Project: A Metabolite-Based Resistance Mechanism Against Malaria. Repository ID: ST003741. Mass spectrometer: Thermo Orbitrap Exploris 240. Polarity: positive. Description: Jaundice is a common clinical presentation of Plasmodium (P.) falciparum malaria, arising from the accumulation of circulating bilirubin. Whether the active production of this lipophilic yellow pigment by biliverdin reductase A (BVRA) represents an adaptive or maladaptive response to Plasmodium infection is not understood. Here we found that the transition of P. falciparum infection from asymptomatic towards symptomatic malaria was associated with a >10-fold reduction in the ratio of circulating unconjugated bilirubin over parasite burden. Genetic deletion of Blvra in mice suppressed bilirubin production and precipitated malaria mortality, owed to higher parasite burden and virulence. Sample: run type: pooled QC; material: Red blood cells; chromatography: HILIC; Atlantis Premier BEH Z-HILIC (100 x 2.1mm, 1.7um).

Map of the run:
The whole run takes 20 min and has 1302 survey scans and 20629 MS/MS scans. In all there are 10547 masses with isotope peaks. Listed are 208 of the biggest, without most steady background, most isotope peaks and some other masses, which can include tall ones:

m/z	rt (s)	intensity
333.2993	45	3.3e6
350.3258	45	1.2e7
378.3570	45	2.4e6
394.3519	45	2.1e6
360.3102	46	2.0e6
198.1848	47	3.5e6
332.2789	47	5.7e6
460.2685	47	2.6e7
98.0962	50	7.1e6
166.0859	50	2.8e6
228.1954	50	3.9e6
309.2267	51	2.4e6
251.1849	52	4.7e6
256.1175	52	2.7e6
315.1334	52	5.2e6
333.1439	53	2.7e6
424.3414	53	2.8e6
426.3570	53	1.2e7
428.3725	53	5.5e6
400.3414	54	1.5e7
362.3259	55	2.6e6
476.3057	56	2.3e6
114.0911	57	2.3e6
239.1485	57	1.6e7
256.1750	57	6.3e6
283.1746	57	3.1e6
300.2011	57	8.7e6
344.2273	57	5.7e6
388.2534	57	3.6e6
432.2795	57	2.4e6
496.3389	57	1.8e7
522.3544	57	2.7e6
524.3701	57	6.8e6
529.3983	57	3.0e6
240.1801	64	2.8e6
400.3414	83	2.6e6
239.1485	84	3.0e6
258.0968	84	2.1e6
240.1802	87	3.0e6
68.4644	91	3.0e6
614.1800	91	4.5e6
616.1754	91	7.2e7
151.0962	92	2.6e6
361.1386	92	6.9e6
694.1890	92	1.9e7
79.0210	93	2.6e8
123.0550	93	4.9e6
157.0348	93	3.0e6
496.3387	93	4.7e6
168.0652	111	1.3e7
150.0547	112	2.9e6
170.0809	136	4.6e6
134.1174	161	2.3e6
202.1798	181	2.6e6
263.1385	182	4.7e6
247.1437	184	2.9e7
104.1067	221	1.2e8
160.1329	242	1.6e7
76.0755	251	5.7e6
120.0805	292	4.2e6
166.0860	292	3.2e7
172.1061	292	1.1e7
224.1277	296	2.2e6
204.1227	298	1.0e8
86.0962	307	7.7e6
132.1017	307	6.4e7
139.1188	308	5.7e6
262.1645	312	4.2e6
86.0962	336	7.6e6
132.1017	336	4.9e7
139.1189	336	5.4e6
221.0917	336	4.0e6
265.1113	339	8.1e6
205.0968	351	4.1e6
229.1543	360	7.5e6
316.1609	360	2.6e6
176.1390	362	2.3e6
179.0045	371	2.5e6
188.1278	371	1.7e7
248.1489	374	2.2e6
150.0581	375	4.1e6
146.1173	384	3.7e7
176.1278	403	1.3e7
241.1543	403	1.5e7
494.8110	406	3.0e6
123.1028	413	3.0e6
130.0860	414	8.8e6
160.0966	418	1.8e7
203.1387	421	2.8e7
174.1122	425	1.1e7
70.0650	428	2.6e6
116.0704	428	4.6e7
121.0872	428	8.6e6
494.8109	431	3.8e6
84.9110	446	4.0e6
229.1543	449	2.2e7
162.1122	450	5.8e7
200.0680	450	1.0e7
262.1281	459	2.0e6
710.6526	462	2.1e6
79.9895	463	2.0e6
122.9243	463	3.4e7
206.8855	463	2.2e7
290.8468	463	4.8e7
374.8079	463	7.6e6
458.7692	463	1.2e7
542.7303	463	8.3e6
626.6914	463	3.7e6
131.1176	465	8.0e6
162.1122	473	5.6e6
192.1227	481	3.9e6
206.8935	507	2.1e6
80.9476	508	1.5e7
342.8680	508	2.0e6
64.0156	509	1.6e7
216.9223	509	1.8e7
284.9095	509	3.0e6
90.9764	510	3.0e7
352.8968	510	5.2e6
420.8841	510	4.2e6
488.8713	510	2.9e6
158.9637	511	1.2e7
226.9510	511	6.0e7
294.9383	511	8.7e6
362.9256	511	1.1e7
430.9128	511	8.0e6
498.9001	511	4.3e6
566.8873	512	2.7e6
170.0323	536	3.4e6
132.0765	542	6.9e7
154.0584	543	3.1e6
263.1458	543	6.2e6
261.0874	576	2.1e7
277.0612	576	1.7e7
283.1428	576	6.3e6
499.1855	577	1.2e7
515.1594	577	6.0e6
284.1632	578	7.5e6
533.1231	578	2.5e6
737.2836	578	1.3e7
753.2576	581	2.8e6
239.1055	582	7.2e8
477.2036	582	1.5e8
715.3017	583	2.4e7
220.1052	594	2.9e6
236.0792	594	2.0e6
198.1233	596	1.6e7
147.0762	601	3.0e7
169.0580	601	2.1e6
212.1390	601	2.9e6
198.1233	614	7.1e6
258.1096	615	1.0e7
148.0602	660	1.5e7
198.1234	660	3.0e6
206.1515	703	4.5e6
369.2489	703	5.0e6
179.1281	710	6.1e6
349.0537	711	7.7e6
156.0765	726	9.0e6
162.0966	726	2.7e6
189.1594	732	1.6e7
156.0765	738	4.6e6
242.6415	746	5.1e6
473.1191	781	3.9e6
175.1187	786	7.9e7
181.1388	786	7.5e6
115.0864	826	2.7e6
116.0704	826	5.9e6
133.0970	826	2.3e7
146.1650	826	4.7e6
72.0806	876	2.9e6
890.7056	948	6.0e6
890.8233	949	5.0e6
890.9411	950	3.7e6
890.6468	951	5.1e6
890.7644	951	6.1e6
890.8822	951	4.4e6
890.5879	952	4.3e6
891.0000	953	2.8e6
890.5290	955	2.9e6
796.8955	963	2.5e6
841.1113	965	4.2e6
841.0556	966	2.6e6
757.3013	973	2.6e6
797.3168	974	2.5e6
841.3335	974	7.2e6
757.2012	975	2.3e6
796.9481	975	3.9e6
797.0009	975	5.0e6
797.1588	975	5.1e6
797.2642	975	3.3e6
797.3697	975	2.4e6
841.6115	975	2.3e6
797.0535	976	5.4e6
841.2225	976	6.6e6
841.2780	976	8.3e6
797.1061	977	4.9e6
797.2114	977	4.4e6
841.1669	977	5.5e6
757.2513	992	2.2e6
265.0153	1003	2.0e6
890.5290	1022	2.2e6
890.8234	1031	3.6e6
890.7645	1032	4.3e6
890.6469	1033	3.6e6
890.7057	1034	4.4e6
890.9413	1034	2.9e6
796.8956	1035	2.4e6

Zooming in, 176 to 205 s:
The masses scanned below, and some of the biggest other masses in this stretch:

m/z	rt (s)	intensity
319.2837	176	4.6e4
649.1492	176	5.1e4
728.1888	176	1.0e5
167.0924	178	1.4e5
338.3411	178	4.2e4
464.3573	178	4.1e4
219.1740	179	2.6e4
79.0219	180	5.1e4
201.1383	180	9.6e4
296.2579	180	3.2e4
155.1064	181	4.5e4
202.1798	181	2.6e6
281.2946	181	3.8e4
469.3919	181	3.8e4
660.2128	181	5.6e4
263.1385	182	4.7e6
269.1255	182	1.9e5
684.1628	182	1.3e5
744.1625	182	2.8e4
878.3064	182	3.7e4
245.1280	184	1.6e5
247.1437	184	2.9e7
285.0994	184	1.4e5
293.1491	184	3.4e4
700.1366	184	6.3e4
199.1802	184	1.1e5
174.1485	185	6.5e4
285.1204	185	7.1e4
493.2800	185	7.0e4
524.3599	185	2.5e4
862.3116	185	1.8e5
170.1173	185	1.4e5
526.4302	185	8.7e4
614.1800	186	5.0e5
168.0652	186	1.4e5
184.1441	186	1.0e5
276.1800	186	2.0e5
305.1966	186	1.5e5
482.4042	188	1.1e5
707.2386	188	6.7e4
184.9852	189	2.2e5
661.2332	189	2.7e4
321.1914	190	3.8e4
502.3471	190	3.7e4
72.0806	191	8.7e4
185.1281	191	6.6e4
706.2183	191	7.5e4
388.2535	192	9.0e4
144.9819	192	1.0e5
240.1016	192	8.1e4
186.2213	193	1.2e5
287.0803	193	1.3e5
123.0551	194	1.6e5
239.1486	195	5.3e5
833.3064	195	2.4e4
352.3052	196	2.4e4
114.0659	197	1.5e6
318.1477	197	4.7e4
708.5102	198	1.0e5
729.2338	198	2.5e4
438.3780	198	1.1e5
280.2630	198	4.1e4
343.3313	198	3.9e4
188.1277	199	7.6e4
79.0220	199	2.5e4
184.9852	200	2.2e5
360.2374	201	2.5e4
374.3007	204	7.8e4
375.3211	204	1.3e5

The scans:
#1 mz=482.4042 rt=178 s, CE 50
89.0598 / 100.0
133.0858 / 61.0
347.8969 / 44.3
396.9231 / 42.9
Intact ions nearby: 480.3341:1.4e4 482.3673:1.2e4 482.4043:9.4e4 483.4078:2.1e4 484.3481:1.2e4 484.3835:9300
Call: C25H56NO7+; most likely C25H52O7 as [M+NH4]+. No structure assigned. A better scan would help confirm this.
Ranked candidates for C25H52O7 [M+NH4]+:
- 0.23 CCCCCCCCCCCCCOCCOCCOCCOCCOCCOCCO
- 0.04 CC(C)CCCCCCCCCCOCCOCCOCCOCCOCCOCCO
- 0.73 not listed

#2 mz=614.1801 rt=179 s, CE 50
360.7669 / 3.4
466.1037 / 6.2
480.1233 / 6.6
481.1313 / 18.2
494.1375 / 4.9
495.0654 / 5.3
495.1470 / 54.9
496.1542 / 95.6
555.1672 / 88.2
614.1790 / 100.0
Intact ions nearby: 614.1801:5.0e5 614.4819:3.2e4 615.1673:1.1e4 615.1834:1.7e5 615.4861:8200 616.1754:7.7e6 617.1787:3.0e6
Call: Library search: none. Candidate ion formulas, none certain: C37H28NO8+ 0.32.

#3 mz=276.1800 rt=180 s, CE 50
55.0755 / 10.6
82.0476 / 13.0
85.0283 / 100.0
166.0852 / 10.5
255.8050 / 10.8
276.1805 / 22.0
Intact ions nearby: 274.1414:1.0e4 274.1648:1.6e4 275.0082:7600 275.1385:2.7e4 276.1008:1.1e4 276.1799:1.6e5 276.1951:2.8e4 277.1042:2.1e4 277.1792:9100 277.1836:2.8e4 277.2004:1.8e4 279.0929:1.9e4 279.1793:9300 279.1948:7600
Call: Composition C13H26NO5+; not identified further. A better scan would help confirm this.
Fragment ions:
- 85.0283 C4H5O2+
- 276.1805 C13H26NO5+ precursor

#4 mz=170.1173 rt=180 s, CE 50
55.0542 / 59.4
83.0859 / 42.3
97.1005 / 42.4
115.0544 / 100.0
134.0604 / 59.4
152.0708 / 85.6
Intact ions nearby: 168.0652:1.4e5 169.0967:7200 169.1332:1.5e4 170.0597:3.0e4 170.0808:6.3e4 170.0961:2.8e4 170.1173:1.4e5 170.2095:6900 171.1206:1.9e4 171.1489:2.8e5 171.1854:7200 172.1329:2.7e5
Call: Composition C9H16NO2+; not identified further. A better scan would help confirm this.

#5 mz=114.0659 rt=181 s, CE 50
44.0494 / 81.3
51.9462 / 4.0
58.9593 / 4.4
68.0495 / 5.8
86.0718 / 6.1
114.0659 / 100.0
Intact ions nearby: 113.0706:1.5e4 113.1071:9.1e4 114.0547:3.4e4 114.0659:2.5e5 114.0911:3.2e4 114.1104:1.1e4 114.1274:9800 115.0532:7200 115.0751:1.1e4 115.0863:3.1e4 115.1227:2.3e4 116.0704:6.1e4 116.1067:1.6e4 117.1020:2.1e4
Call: Likely Creatinine, CN1CC(=O)NC1=N (C4H7N3O, [M+H]+).
Fragment ions:
- 44.0494 C2H6N+ loss of C2H2N2O
- 86.0718 C3H8N3+ loss of CO
- 114.0659 C4H8N3O+ precursor
Ranked candidates for C4H7N3O [M+H]+:
- 0.85 Creatinine, CN1CC(=O)NC1=N
- 0.15 not listed

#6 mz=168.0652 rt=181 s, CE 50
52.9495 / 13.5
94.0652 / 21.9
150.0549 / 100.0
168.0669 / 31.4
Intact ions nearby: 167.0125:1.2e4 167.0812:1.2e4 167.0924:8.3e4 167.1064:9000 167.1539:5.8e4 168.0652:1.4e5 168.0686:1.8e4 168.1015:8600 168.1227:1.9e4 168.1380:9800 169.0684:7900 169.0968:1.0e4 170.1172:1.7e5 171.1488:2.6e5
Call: C8H10NO3+; most likely C8H9NO3 as [M+H]+. No structure assigned.
Fragment ions:
- 94.0652 C6H8N+ loss of C2H2O3
- 150.0549 C8H8NO2+ loss of H2O
- 168.0669 C8H10NO3+ precursor
Ranked candidates for C8H9NO3 [M+H]+:
- 0.30 Pyridoxal, Cc1ncc(CO)c(C=O)c1O
- 0.03 4-hydroxy-3a,4,5,7a-tetrahydroisoindole-1,3-dione, O=C1NC(=O)C2C(O)CC=CC12
- 0.67 not listed

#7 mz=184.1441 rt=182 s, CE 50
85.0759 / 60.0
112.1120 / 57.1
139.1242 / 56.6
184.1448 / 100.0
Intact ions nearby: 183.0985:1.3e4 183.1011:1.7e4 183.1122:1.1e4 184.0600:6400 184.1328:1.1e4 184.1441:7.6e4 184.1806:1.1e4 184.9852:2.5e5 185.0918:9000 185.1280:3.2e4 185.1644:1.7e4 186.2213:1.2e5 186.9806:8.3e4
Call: C9H18N3O+; most likely C9H17N3O as [M+H]+. No structure assigned. Class: Carboxylic acids and derivatives.
Fragment ions:
- 85.0759 C4H9N2+ loss of C5H9NO
- 112.1120 C7H14N+ loss of C2H4N2O
- 184.1448 C9H18N3O+ precursor
Ranked candidates for C9H17N3O [M+H]+:
- 0.14 CCCCN1CCCN=C1C=NO
- 0.03 1-cyclopentyl-4-nitrosopiperazine, O=NN1CCN(C2CCCC2)CC1
- 0.03 1-nitroso-4-pent-4-enylpiperazine, C=CCCCN1CCN(N=O)CC1
- 0.80 not listed

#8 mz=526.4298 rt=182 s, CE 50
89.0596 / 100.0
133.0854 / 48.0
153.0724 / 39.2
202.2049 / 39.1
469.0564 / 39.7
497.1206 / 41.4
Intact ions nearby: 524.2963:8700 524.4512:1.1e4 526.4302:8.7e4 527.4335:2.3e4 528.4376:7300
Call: Ion formula probably C27H60NO8+. A better scan would help confirm this. Much of the strong signal is not assigned to this ion.

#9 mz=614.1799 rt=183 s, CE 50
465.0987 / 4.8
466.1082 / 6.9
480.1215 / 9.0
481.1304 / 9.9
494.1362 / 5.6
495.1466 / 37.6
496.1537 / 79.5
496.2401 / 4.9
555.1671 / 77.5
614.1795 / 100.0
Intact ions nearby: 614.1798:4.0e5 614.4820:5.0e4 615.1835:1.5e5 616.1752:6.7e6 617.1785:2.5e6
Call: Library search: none. Candidate ion formulas, none certain: C37H28NO8+ 0.36.

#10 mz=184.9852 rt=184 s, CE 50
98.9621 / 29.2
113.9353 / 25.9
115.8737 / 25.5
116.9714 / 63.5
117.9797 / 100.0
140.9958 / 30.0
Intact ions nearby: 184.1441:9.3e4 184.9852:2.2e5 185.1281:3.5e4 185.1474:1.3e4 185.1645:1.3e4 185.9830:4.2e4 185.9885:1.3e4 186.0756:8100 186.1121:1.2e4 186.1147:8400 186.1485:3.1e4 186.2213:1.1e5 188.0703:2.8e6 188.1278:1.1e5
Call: Likely inorganic or metal-containing ion.

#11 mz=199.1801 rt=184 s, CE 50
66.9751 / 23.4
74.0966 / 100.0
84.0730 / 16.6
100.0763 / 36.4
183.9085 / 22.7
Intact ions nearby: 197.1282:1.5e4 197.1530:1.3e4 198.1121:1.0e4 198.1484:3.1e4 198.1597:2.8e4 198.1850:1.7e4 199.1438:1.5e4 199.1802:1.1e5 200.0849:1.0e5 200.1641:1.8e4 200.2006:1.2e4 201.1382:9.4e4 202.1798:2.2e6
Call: C11H23N2O+; most likely C11H22N2O as [M+H]+. No structure assigned. Class: Organic carbonic acids and derivatives.
Fragment ions:
- 74.0966 C4H12N+
- 100.0763 C5H10NO+ loss of C6H13N
Ranked candidates for C11H22N2O [M+H]+:
- 0.37 3-cyclohexyl-1,1-diethylurea, CCN(CC)C(=O)NC1CCCCC1
- 0.63 not listed

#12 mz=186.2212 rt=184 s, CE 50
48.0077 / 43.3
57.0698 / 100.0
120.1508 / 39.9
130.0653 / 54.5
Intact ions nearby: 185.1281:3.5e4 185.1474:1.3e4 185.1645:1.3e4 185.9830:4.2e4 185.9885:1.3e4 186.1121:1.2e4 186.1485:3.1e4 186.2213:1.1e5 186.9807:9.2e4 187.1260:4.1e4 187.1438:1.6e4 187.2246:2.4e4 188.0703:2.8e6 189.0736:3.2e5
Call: Composition C12H28N+; not identified further. Much of the strong signal is not assigned to this ion. The spectrum may be mixed.

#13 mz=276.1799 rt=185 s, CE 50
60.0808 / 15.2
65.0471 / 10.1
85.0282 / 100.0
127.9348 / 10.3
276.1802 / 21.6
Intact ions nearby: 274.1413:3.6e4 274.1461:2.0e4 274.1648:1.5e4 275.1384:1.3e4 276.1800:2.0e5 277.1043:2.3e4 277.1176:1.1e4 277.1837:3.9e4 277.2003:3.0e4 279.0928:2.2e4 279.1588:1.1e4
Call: Tentatively the lipid CAR 6:0;O (C13H25NO5, [M+H]+).
Fragment ions:
- 60.0808 C3H10N+
- 85.0282 C4H5O2+
- 276.1802 C13H26NO5+ precursor

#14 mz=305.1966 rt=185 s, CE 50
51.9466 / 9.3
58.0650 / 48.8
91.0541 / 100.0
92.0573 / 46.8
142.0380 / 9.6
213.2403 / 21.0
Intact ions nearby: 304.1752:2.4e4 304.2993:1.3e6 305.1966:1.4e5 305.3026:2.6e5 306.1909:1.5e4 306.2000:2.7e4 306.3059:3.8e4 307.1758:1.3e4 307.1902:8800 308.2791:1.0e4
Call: Ion formula probably C16H25N4O2+. The spectrum may be mixed.
Fragment ions:
- 58.0650 C3H8N+
- 91.0541 C7H7+

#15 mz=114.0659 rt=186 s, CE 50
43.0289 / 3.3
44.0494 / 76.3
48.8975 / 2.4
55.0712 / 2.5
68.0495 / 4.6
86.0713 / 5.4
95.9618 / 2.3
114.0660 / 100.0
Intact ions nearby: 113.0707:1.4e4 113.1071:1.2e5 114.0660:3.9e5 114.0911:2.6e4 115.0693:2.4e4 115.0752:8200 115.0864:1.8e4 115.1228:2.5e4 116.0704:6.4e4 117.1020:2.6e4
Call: Likely Creatinine, CN1CC(=O)NC1=N (C4H7N3O, [M+H]+).
Fragment ions:
- 44.0494 C2H6N+ loss of C2H2N2O
- 86.0713 C3H8N3+ loss of CO
- 114.0660 C4H8N3O+ precursor
Ranked candidates for C4H7N3O [M+H]+:
- 0.85 Creatinine, CN1CC(=O)NC1=N
- 0.15 not listed

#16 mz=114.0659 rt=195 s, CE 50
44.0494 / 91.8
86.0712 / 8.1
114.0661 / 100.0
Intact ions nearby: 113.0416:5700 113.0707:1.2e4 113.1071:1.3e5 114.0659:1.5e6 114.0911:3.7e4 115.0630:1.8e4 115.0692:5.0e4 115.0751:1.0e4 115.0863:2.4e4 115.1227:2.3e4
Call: Likely Creatinine, CN1CC(=O)NC1=N or a close isomer (C4H7N3O, [M+H]+).
Fragment ions:
- 44.0494 C2H6N+ loss of C2H2N2O
- 86.0712 C3H8N3+ loss of CO
- 114.0661 C4H8N3O+ precursor
Ranked candidates for C4H7N3O [M+H]+:
- 0.49 Creatinine, CN1CC(=O)NC1=N
- 0.51 not listed

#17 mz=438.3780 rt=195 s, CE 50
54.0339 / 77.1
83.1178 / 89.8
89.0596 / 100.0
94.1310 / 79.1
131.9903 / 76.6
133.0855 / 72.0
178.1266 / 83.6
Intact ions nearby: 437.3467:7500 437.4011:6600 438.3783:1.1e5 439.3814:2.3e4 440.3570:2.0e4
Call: Ion formula probably C23H52NO6+. A better scan would help confirm this. Much of the strong signal is not assigned to this ion.

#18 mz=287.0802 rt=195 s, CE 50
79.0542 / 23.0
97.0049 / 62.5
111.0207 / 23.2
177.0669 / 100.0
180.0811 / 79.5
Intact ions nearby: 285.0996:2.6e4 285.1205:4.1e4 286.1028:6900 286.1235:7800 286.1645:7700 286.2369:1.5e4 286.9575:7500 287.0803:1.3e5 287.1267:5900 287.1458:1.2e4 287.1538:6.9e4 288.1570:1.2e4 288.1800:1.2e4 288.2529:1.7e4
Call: [M+H]+ of C9H20O6P2; best candidate, uncertain: CCC1(COP(C)(=O)OC)COP(C)(=O)OC1. A better scan would help confirm this.
Fragment ions:
- 79.0542 C6H7+
- 97.0049 CH6O3P+
- 111.0207 C2H8O3P+
- 177.0669 C7H14O3P+
Ranked candidates for C9H20O6P2 [M+H]+:
- 0.51 CCC1(COP(C)(=O)OC)COP(C)(=O)OC1
- 0.49 not listed

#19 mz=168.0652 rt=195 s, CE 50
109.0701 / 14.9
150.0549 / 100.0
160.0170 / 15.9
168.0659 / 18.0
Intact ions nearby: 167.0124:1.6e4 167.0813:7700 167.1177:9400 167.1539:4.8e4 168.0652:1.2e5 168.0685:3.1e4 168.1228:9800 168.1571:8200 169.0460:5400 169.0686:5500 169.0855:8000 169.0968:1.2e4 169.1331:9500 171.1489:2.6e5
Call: C8H10NO3+; most likely C8H9NO3 as [M+H]+. No structure assigned.
Fragment ions:
- 150.0549 C8H8NO2+ loss of H2O
- 168.0659 C8H10NO3+ precursor
Ranked candidates for C8H9NO3 [M+H]+:
- 0.25 Pyridoxal, Cc1ncc(CO)c(C=O)c1O
- 0.75 not listed

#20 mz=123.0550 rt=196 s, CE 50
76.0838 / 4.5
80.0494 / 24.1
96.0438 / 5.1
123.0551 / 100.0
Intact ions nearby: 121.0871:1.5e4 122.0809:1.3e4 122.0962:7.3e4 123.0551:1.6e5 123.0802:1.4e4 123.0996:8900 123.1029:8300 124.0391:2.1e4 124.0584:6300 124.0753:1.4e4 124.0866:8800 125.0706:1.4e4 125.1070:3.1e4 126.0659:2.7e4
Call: Tentatively Nicotinamide, NC(=O)c1cccnc1 or a related isomer (C6H6N2O, [M+H]+).
Fragment ions:
- 80.0494 C5H6N+ loss of HNCO
- 96.0438 C5H6NO+ loss of HCN
- 123.0551 C6H7N2O+ precursor
Ranked candidates for C6H6N2O [M+H]+:
- 0.48 Nicotinamide, NC(=O)c1cccnc1
- 0.13 Isonicotinamide, NC(=O)c1ccncc1
- 0.39 not listed

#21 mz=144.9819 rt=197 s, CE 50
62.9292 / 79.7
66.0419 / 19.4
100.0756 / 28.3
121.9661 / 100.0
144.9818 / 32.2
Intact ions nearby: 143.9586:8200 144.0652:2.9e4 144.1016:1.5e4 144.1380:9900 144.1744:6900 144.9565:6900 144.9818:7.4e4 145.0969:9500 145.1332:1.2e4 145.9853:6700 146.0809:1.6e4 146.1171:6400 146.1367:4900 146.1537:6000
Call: Likely inorganic or metal-containing ion.

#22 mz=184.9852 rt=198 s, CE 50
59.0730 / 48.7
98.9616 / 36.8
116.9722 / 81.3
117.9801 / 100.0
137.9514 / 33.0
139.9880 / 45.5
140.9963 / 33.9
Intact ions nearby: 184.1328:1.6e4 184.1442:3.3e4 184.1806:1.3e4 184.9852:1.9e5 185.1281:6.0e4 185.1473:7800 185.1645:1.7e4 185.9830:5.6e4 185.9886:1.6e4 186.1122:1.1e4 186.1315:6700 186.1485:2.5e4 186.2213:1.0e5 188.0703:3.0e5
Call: Likely inorganic or metal-containing ion.

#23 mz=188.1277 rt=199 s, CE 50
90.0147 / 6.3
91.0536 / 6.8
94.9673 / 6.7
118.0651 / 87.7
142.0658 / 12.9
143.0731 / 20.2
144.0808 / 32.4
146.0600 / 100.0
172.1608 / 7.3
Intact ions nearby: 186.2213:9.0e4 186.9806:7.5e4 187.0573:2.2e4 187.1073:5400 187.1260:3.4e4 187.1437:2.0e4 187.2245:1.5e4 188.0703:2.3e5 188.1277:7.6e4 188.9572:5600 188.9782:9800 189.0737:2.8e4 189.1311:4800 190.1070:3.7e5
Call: Ion formula probably C9H18NO3+. A better scan would help confirm this. Much of the strong signal is not assigned to this ion. The spectrum may be mixed.

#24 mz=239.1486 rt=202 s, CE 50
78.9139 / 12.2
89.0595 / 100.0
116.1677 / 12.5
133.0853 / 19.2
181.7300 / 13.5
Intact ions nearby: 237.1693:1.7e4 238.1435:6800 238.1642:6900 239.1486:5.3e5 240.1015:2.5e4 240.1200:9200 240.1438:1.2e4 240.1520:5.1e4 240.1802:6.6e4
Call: [M+H]+ of C10H22O6; best candidate, uncertain: pentaethylene glycol, OCCOCCOCCOCCOCCO.
Fragment ions:
- 89.0595 C4H9O2+
- 133.0853 C6H13O3+
Ranked candidates for C10H22O6 [M+H]+:
- 0.60 pentaethylene glycol, OCCOCCOCCOCCOCCO
- 0.40 not listed

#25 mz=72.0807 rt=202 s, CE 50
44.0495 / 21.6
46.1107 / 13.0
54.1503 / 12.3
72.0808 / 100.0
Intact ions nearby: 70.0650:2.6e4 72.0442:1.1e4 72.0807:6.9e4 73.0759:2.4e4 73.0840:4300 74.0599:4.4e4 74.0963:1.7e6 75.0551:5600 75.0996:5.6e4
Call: Composition C4H10N+; not identified further. A better scan would help confirm this.

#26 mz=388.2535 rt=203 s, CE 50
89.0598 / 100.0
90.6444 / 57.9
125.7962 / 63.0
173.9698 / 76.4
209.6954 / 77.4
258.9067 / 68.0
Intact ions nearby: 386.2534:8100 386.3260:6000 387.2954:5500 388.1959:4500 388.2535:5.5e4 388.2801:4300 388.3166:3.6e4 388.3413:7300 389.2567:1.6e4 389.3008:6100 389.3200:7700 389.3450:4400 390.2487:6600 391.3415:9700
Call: Likely Octaethylene glycol, OCCOCCOCCOCCOCCOCCOCCOCCO (C16H34O9, [M+NH4]+). Much of the strong signal is not assigned to this ion.

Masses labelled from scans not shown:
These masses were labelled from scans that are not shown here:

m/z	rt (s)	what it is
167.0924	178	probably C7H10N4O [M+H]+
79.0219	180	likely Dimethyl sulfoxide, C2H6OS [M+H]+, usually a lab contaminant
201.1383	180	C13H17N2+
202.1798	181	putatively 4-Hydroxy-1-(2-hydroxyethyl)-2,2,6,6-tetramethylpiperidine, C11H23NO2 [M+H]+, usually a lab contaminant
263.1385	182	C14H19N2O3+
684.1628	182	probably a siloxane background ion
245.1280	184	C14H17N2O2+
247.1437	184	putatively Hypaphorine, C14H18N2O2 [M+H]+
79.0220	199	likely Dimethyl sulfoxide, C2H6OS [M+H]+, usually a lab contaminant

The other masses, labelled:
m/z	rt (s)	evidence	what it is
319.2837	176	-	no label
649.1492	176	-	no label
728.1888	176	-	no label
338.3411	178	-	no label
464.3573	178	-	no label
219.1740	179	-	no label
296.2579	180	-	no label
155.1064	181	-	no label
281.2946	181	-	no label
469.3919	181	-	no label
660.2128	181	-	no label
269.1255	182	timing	probably [M+Na]+ of the molecule that gives 247.1437 (putatively Hypaphorine)
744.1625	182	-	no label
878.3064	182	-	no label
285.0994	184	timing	probably [M+K]+ of the molecule that gives 247.1437 (putatively Hypaphorine)
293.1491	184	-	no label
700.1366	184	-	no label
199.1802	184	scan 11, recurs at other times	probably C11H22N2O [M+H]+ (perhaps background, or a peak's tail)
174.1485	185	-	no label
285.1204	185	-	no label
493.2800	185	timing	probably [2M+H]+ of the molecule that gives 247.1437 (putatively Hypaphorine)
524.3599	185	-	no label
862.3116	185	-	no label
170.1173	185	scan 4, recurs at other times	probably C9H16NO2+ (perhaps background, or a peak's tail)
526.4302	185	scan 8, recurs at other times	tentatively C27H60NO8+ (the spectrum may be mixed) (perhaps background, or a peak's tail)
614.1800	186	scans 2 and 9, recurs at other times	no label (perhaps background, or a peak's tail)
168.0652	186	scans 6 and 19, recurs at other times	probably C8H9NO3 [M+H]+ (perhaps background, or a peak's tail)
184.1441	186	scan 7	probably C9H17N3O [M+H]+
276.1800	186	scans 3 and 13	tentatively CAR 6:0;O, C13H25NO5 [M+H]+
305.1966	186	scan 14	tentatively C16H25N4O2+ (the spectrum may be mixed)
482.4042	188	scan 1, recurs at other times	probably C25H52O7 [M+NH4]+ (perhaps background, or a peak's tail)
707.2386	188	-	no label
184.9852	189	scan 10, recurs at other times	probably an inorganic or metal-containing ion (perhaps background, or a peak's tail)
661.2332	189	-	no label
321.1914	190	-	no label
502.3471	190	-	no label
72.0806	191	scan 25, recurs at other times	probably C4H10N+ (perhaps background, or a peak's tail)
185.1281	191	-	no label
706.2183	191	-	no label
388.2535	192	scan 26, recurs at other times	likely Octaethylene glycol, C16H34O9 [M+NH4]+ (the spectrum may be mixed), usually a lab contaminant (perhaps background, or a peak's tail)
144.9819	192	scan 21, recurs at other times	probably an inorganic or metal-containing ion (perhaps background, or a peak's tail)
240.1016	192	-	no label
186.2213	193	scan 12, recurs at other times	probably C12H28N+ (the spectrum may be mixed) (perhaps background, or a peak's tail)
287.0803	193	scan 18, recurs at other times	tentatively CCC1(COP(C)(=O)OC)COP(C)(=O)OC1, C9H20O6P2 [M+H]+, usually a lab contaminant (perhaps background, or a peak's tail)
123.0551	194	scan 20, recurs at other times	tentatively Nicotinamide or an isomer, C6H6N2O [M+H]+ (perhaps background, or a peak's tail)
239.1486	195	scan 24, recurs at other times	tentatively pentaethylene glycol, C10H22O6 [M+H]+, usually a lab contaminant (perhaps background, or a peak's tail)
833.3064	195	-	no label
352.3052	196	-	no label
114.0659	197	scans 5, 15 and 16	likely Creatinine, C4H7N3O [M+H]+
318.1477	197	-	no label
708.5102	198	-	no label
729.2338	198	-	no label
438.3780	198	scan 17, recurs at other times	tentatively C23H52NO6+ (the spectrum may be mixed) (perhaps background, or a peak's tail)
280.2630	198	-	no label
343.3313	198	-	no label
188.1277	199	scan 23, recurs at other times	tentatively C9H18NO3+ (the spectrum may be mixed) (perhaps background, or a peak's tail)
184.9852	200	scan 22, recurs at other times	probably an inorganic or metal-containing ion (perhaps background, or a peak's tail)
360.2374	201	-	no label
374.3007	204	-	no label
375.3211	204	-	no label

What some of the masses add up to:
- At 184 s, 4 masses probably come from one molecule, putatively Hypaphorine (C14H18N2O2): 247.1437 [M+H]+, 269.1255 [M+Na]+, 285.0994 [M+K]+ and 493.2800 [2M+H]+.